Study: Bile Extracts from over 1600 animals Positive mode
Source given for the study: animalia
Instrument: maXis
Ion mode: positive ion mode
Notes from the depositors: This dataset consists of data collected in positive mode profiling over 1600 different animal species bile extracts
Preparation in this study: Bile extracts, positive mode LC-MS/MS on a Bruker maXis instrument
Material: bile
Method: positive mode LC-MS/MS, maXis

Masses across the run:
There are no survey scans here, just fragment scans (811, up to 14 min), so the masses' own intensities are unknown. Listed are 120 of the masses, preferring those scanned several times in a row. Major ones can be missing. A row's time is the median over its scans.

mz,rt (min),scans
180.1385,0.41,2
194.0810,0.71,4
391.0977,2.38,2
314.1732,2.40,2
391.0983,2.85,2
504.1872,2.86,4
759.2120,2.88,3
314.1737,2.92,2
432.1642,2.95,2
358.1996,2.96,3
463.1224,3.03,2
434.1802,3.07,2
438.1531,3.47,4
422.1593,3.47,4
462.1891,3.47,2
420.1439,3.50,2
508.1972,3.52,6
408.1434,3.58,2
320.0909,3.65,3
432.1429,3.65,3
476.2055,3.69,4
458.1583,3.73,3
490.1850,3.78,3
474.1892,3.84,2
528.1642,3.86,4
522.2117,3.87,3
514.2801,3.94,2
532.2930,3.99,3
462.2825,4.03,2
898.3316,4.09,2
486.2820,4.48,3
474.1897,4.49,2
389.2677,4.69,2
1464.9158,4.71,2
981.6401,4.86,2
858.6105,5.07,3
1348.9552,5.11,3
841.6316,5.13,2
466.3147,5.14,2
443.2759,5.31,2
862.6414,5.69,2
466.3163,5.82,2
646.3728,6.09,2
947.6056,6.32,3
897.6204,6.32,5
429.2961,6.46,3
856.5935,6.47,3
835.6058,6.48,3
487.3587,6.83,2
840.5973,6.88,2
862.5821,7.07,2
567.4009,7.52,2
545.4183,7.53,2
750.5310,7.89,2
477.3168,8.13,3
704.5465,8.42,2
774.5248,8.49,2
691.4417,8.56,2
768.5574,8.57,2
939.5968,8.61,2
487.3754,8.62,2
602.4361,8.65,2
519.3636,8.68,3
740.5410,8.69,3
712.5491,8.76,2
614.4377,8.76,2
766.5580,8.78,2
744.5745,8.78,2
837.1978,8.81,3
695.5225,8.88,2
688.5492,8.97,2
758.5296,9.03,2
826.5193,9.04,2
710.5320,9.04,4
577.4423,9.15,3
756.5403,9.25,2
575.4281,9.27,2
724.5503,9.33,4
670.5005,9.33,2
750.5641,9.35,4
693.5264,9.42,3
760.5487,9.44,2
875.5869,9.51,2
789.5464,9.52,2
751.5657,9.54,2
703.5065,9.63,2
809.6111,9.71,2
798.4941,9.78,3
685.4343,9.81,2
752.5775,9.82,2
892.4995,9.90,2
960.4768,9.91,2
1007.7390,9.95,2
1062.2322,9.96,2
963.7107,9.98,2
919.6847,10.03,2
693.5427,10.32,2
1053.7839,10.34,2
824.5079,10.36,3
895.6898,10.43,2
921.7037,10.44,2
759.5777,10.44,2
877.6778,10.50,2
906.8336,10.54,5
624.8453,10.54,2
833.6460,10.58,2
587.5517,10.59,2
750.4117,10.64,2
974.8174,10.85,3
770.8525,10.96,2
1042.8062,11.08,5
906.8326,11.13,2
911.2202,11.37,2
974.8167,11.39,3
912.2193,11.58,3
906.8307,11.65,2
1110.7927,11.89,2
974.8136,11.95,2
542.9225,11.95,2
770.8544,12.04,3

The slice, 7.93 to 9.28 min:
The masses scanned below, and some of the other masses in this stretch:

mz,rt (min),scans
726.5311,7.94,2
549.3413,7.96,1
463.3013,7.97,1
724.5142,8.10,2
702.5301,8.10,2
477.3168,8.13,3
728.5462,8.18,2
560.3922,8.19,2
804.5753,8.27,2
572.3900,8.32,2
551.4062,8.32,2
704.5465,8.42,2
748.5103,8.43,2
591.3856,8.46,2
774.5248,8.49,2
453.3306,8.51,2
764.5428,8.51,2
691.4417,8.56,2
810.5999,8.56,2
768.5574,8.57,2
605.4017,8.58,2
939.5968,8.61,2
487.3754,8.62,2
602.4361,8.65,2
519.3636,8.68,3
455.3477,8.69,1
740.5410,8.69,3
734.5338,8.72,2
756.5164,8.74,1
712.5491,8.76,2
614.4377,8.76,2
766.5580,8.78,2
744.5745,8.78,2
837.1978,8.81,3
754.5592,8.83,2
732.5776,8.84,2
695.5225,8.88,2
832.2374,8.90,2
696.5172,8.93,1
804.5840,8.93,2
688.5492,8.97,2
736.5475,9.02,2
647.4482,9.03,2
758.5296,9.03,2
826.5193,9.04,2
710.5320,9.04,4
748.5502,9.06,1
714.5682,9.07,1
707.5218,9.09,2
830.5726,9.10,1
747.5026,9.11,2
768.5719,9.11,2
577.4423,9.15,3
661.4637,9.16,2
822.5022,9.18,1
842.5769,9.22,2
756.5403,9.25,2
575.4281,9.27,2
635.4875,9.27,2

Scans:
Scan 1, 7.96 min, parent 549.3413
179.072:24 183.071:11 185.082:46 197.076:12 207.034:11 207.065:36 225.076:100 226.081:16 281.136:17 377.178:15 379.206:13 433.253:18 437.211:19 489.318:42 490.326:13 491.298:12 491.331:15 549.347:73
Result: Mass differences fit C2H4O2 to 489.318. Formula: undetermined. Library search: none.

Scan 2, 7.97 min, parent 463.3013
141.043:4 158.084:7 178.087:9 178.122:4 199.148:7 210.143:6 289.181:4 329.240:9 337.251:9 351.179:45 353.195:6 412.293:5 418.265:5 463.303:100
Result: Candidate ion formulas, none certain: C22H43N2O8+, score 0.14. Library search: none.

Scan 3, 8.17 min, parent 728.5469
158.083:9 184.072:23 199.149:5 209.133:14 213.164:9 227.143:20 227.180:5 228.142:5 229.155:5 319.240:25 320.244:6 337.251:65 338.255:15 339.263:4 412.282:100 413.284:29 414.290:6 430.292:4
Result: Composition C44H74NO7+; not identified further.
Assigned peaks: 158.083 C7H12NO3+ | 199.149 C15H19+ | 209.133 C16H17+ | 213.164 C16H21+ | 227.143 C16H19O+ | 227.180 C17H23+ | 319.240 C24H31+ | 337.251 C24H33O+

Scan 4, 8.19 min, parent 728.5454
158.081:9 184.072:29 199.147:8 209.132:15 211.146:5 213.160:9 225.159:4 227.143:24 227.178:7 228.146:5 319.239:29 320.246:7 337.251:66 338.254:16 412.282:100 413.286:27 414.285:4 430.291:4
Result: Best ion formula, uncertain: C44H74NO7+.
Assigned peaks: 158.081 C7H12NO3+ | 199.147 C15H19+ | 209.132 C16H17+ | 211.146 C16H19+ | 227.143 C16H19O+ | 227.178 C17H23+ | 319.239 C24H31+ | 320.246 C16H34NO5+ | 337.251 C24H33O+

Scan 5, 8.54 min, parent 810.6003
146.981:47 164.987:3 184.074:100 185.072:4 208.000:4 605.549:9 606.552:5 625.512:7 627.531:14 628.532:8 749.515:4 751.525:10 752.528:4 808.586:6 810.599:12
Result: Composition C44H86NNaO8P+; not identified further.
Assigned peaks: 146.981 C2H5NaO4P+ | 751.525 C41H77NaO8P+ loss of C3H9N | 810.599 C44H86NNaO8P+ (precursor)

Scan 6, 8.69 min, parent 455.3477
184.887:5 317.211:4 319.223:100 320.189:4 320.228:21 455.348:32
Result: Candidate ion formulas, none certain: C25H47N2O5+, score 0.11. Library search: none.

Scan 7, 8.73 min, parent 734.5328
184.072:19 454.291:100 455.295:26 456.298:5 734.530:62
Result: Tentatively CCCCCC=CCC=CCCCCCCCC(=O)OC1CCC2(C)C(CCC3C2CC(O)C2(C)C(C(C)CCC(=O)NCC(=O)O)CCC32)C1 or a related isomer (C44H73NO6, [M+Na]+). Class: Steroids and steroid derivatives.

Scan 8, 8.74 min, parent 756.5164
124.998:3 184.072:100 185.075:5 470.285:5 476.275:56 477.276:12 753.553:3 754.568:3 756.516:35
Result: Appears at about the same time as scan 7, and together they fit one molecule, C44H73NO6, as [M+Na]+ there and [M+2Na-H]+ here. Without that clue: A weak lead: PS 35:2, C41H76NO10P, [M+H-H2O]+. A better scan would help confirm this.
Assigned peaks: 184.072 C5H15NO4P+ | 470.285 C21H45NO8P+ | 476.275 C23H43NO7P+ | 756.516 C41H75NO9P+ (precursor)

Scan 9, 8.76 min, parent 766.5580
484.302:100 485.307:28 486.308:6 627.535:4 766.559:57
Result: Best ion formula, uncertain: C45H77NNaO7+.

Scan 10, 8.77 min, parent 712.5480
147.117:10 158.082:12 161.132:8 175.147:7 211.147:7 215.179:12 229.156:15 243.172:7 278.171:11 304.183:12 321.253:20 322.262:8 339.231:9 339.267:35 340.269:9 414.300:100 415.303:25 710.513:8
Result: Elutes with scan 7, and the two masses fit one molecule, C44H73NO6, as [M+Na]+ there and [M+H]+ here. Tentatively CCCCCC=CCC=CCCCCCCCC(=O)OC1CCC2(C)C(CCC3C2CC(O)C2(C)C(C(C)CCC(=O)NCC(=O)O)CCC32)C1 or a related isomer (C44H73NO6, [M+H]+). Class: Steroids and steroid derivatives.
Assigned peaks: 147.117 C11H15+ | 158.082 C7H12NO3+ | 161.132 C12H17+ | 175.147 C13H19+ | 211.147 C16H19+ | 215.179 C16H23+ | 322.262 C16H36NO5+ | 339.231 C23H31O2+ | 339.267 C24H35O+ | 414.300 C26H40NO3+

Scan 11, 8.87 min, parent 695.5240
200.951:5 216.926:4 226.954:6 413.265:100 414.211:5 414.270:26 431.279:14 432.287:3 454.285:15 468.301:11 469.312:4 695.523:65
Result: Likely CCCCCCCCC=CCCCCCCCC(=O)OC1CCC2(C)C(C1)CC(O)C1C2CC(O)C2(C)C(C(C)CCC(=O)O)CCC12 or a close isomer (C42H72O6, [M+Na]+). Class: Steroids and steroid derivatives.
Candidates for C42H72O6 [M+Na]+, with the chance of each: CCCCCCCCC=CCCCCCCCC(=O)OC1CCC2(C)C(C1)CC(O)C1C2CC(O)C2(C)C(C(C)CCC(=O)O)CCC12: 0.45 | other: 0.55

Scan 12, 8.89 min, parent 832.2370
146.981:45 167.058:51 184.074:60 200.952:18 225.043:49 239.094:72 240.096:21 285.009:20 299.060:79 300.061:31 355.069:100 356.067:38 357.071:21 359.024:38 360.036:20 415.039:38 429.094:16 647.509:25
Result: Likely siloxane background ion. A better scan would help confirm this.

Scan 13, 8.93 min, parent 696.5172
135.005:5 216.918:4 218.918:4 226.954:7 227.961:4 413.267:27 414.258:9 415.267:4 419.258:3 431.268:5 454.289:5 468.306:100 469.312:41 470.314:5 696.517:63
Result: Best ion formula, uncertain: C42H72NaO6+. What was isolated is the M+1 isotope of that ion.

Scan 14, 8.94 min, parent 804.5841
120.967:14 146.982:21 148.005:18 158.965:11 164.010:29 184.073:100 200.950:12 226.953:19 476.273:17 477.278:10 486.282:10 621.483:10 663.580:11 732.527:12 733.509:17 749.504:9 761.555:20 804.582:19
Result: Composition C45H84NNaO7P+; not identified further. Class: Glycerophospholipids. This ion alone may not settle the call.
Assigned peaks: 120.967 C2H2O4P+ | 146.982 C2H5NaO4P+ | 733.509 C41H75NaO7P+ loss of C4H9N | 804.582 C45H84NNaO7P+ (precursor)

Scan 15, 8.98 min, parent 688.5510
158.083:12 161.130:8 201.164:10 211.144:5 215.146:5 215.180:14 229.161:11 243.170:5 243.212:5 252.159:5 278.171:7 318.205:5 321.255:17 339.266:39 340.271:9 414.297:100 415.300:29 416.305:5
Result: Composition C42H74NO6+; not identified further. Class: Steroids and steroid derivatives.
Assigned peaks: 201.164 C15H21+ | 215.180 C16H23+ | 243.212 C18H27+ | 252.159 C14H22NO3+ | 318.205 C19H28NO3+ | 321.255 C24H33+ | 339.266 C24H35O+

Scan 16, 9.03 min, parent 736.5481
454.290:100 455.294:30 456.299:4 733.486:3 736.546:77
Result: Likely formula C44H75NO6 ([M+Na]+, ion C44H75NNaO6+). Class: Steroids and steroid derivatives.
Candidates for C44H75NO6 [M+Na]+, with the chance of each: CCCCCCCCC=CCCCCCCCC(=O)OC1CCC2(C)C(CCC3C2CC(O)C2(C)C(C(C)CCC(=O)NCC(=O)O)CCC32)C1 (in silico): 0.08 | CCCCCCCCC=CCCCCCCCC(=O)OC1CC2C(CCC3CC(O)CCC32C)C2CCC(C(C)CCC(=O)NCC(=O)O)C12C (in silico): 0.05 | CCCCCCCCC=CCCCCCCCC(=O)OC1CC2CC(O)CCC2(C)C2CCC3(C)C(C(C)CCC(=O)NCC(=O)O)CCC3C12 (in silico): 0.03 | other: 0.84
Assigned peaks: 454.290 C26H41NNaO4+ | 736.546 C44H75NNaO6+ (precursor)

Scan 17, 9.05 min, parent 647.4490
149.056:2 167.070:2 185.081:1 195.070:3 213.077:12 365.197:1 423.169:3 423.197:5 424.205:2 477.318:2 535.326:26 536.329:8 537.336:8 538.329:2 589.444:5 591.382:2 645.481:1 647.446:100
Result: Candidate ion formulas, none certain: C36H64NaO8+, score 0.08. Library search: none.

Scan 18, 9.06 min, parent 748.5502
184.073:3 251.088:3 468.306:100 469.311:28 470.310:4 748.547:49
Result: Best ion formula, uncertain: C44H78NO6S+. This ion alone may not settle the call. Much of the strong signal is not assigned to this ion.

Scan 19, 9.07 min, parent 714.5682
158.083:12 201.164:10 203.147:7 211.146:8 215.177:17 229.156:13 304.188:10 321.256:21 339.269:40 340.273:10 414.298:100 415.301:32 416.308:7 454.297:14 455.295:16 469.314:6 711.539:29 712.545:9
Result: Comes out with scan 16, and the two masses fit one molecule, C44H75NO6, as [M+Na]+ there and [M+H]+ here. The ion is then C44H76NO6+.
Assigned peaks: 201.164 C15H21+ | 229.156 C16H21O+ | 321.256 C24H33+ | 339.269 C24H35O+

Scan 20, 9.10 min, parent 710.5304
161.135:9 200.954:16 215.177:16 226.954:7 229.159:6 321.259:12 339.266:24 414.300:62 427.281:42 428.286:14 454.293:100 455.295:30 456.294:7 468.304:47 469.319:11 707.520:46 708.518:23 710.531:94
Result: Best ion formula, uncertain: C42H73NNaO6+.
Candidates for C42H73NO6 [M+Na]+, with the chance of each: CCCCCCCCCCCCCCCC(=O)OC1CCC2(C)C(CCC3C2CC(O)C2(C)C(C(C)CCC(=O)NCC(=O)O)CCC32)C1: 0.29 | CCCCCCCCCCCCCCCC(=O)OC1CC2CC(O)CCC2(C)C2CCC3(C)C(C(C)CCC(=O)NCC(=O)O)CCC3C12 (in silico): 0.03 | other: 0.68
Assigned peaks: 454.293 C26H41NNaO4+ | 468.304 C27H43NNaO4+ | 710.531 C42H73NNaO6+ (precursor)

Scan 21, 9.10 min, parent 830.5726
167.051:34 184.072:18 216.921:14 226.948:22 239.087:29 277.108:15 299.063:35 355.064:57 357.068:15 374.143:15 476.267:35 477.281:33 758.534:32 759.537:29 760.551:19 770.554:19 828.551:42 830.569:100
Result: Best ion formula, uncertain: C46H82NNaO8P+. A better scan would help confirm this.

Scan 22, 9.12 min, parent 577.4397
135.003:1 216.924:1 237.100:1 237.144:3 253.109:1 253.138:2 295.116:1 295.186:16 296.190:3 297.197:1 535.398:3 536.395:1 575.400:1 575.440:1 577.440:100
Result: Best ion formula, uncertain: C35H61O6+. A better scan would help confirm this.

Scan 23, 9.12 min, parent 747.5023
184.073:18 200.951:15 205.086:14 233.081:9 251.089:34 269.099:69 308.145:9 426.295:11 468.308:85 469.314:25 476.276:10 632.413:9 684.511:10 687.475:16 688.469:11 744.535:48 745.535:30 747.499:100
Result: Best ion formula, uncertain: C43H71O10+. A better scan would help confirm this.
Assigned peaks: 205.086 C12H13O3+ | 233.081 C13H13O4+ | 469.314 C26H45O7+ | 747.499 C43H71O10+ (precursor)

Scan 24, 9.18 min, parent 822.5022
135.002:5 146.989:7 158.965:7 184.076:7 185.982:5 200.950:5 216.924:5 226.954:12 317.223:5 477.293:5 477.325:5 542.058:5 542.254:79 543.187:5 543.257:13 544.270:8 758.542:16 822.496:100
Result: Best ion formula, uncertain: C46H74NNaO8P+. This ion alone may not settle the call.

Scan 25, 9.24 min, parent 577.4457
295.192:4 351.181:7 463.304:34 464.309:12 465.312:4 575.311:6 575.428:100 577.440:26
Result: Best ion formula, uncertain: C35H61O6+. A better scan would help confirm this.

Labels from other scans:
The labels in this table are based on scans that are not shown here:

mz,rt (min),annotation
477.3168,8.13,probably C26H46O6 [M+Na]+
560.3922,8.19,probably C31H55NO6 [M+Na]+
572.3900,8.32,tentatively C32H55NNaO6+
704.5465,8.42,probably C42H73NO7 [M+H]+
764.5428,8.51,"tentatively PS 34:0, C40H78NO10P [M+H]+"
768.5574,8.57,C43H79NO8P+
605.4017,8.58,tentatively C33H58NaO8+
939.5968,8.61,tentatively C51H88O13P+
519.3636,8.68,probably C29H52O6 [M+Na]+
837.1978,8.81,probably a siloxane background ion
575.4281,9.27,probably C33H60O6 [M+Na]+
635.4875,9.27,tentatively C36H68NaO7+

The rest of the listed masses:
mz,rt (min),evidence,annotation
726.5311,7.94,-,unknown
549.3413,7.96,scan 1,unknown
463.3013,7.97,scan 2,unknown
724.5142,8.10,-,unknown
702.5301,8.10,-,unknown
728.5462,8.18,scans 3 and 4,C44H74NO7+
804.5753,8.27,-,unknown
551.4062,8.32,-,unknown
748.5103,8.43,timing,probably [M+2Na-H]+ of the molecule that gives 704.5465 (C42H73NO7)
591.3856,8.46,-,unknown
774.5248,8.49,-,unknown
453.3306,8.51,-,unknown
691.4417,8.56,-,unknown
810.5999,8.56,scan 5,C44H86NNaO8P+
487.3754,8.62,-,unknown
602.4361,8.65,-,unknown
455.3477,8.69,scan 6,unknown
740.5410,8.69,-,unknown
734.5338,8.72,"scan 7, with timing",probably [M+Na]+ of the molecule that gives 712.5491 (C44H73NO6)
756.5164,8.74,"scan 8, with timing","tentatively PS 35:2, C41H76NO10P [M+H-H2O]+, though it may just be [M+2Na-H]+ of the molecule that gives 712.5491 (C44H73NO6)"
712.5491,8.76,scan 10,"tentatively CCCCCC=CCC=CCCCCCCCC(=O)OC1CCC2(C)C(CCC3C2CC(O)C2(C)C(C(C)CCC(=O)NCC(=O)O)CCC32)C1 or an isomer, C44H73NO6 [M+H]+"
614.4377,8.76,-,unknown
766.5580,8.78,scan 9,tentatively C45H77NNaO7+
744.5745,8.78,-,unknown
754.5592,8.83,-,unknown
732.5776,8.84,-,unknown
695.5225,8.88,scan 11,"likely CCCCCCCCC=CCCCCCCCC(=O)OC1CCC2(C)C(C1)CC(O)C1C2CC(O)C2(C)C(C(C)CCC(=O)O)CCC12 or an isomer, C42H72O6 [M+Na]+"
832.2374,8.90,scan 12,probably a siloxane background ion
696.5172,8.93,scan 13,perhaps an isotope peak of C42H72NaO6+
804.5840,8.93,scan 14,probably C45H84NNaO7P+
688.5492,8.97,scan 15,C42H74NO6+
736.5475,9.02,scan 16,probably C44H75NO6 [M+Na]+
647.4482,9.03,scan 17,unknown
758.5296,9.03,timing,probably [M+2Na-H]+ of the molecule that gives 736.5475 (C44H75NO6)
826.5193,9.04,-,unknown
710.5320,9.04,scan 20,tentatively C42H73NNaO6+
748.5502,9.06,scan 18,tentatively C44H78NO6S+ (the spectrum may be mixed)
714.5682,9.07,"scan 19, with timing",probably [M+H]+ of the molecule that gives 736.5475 (C44H75NO6)
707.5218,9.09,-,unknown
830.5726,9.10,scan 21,tentatively C46H82NNaO8P+
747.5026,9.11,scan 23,tentatively C43H71O10+
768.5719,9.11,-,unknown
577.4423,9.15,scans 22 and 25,tentatively C35H61O6+
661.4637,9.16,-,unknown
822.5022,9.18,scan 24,tentatively C46H74NNaO8P+
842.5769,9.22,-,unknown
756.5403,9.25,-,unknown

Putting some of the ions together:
- At 8.42 min, 2 masses probably come from one molecule, C42H73NO7: 704.5465 [M+H]+ and 748.5103 [M+2Na-H]+.
- At 8.76 min, 2 masses probably come from one molecule, tentatively CCCCCC=CCC=CCCCCCCCC(=O)OC1CCC2(C)C(CCC3C2CC(O)C2(C)C(C(C)CCC(=O)NCC(=O)O)CCC32)C1 or an isomer (C44H73NO6): 712.5491 [M+H]+ and 734.5338 [M+Na]+.
- At 9.02 min, 3 masses probably come from one molecule, C44H75NO6: 736.5475 [M+Na]+, 714.5682 [M+H]+ and 758.5296 [M+2Na-H]+.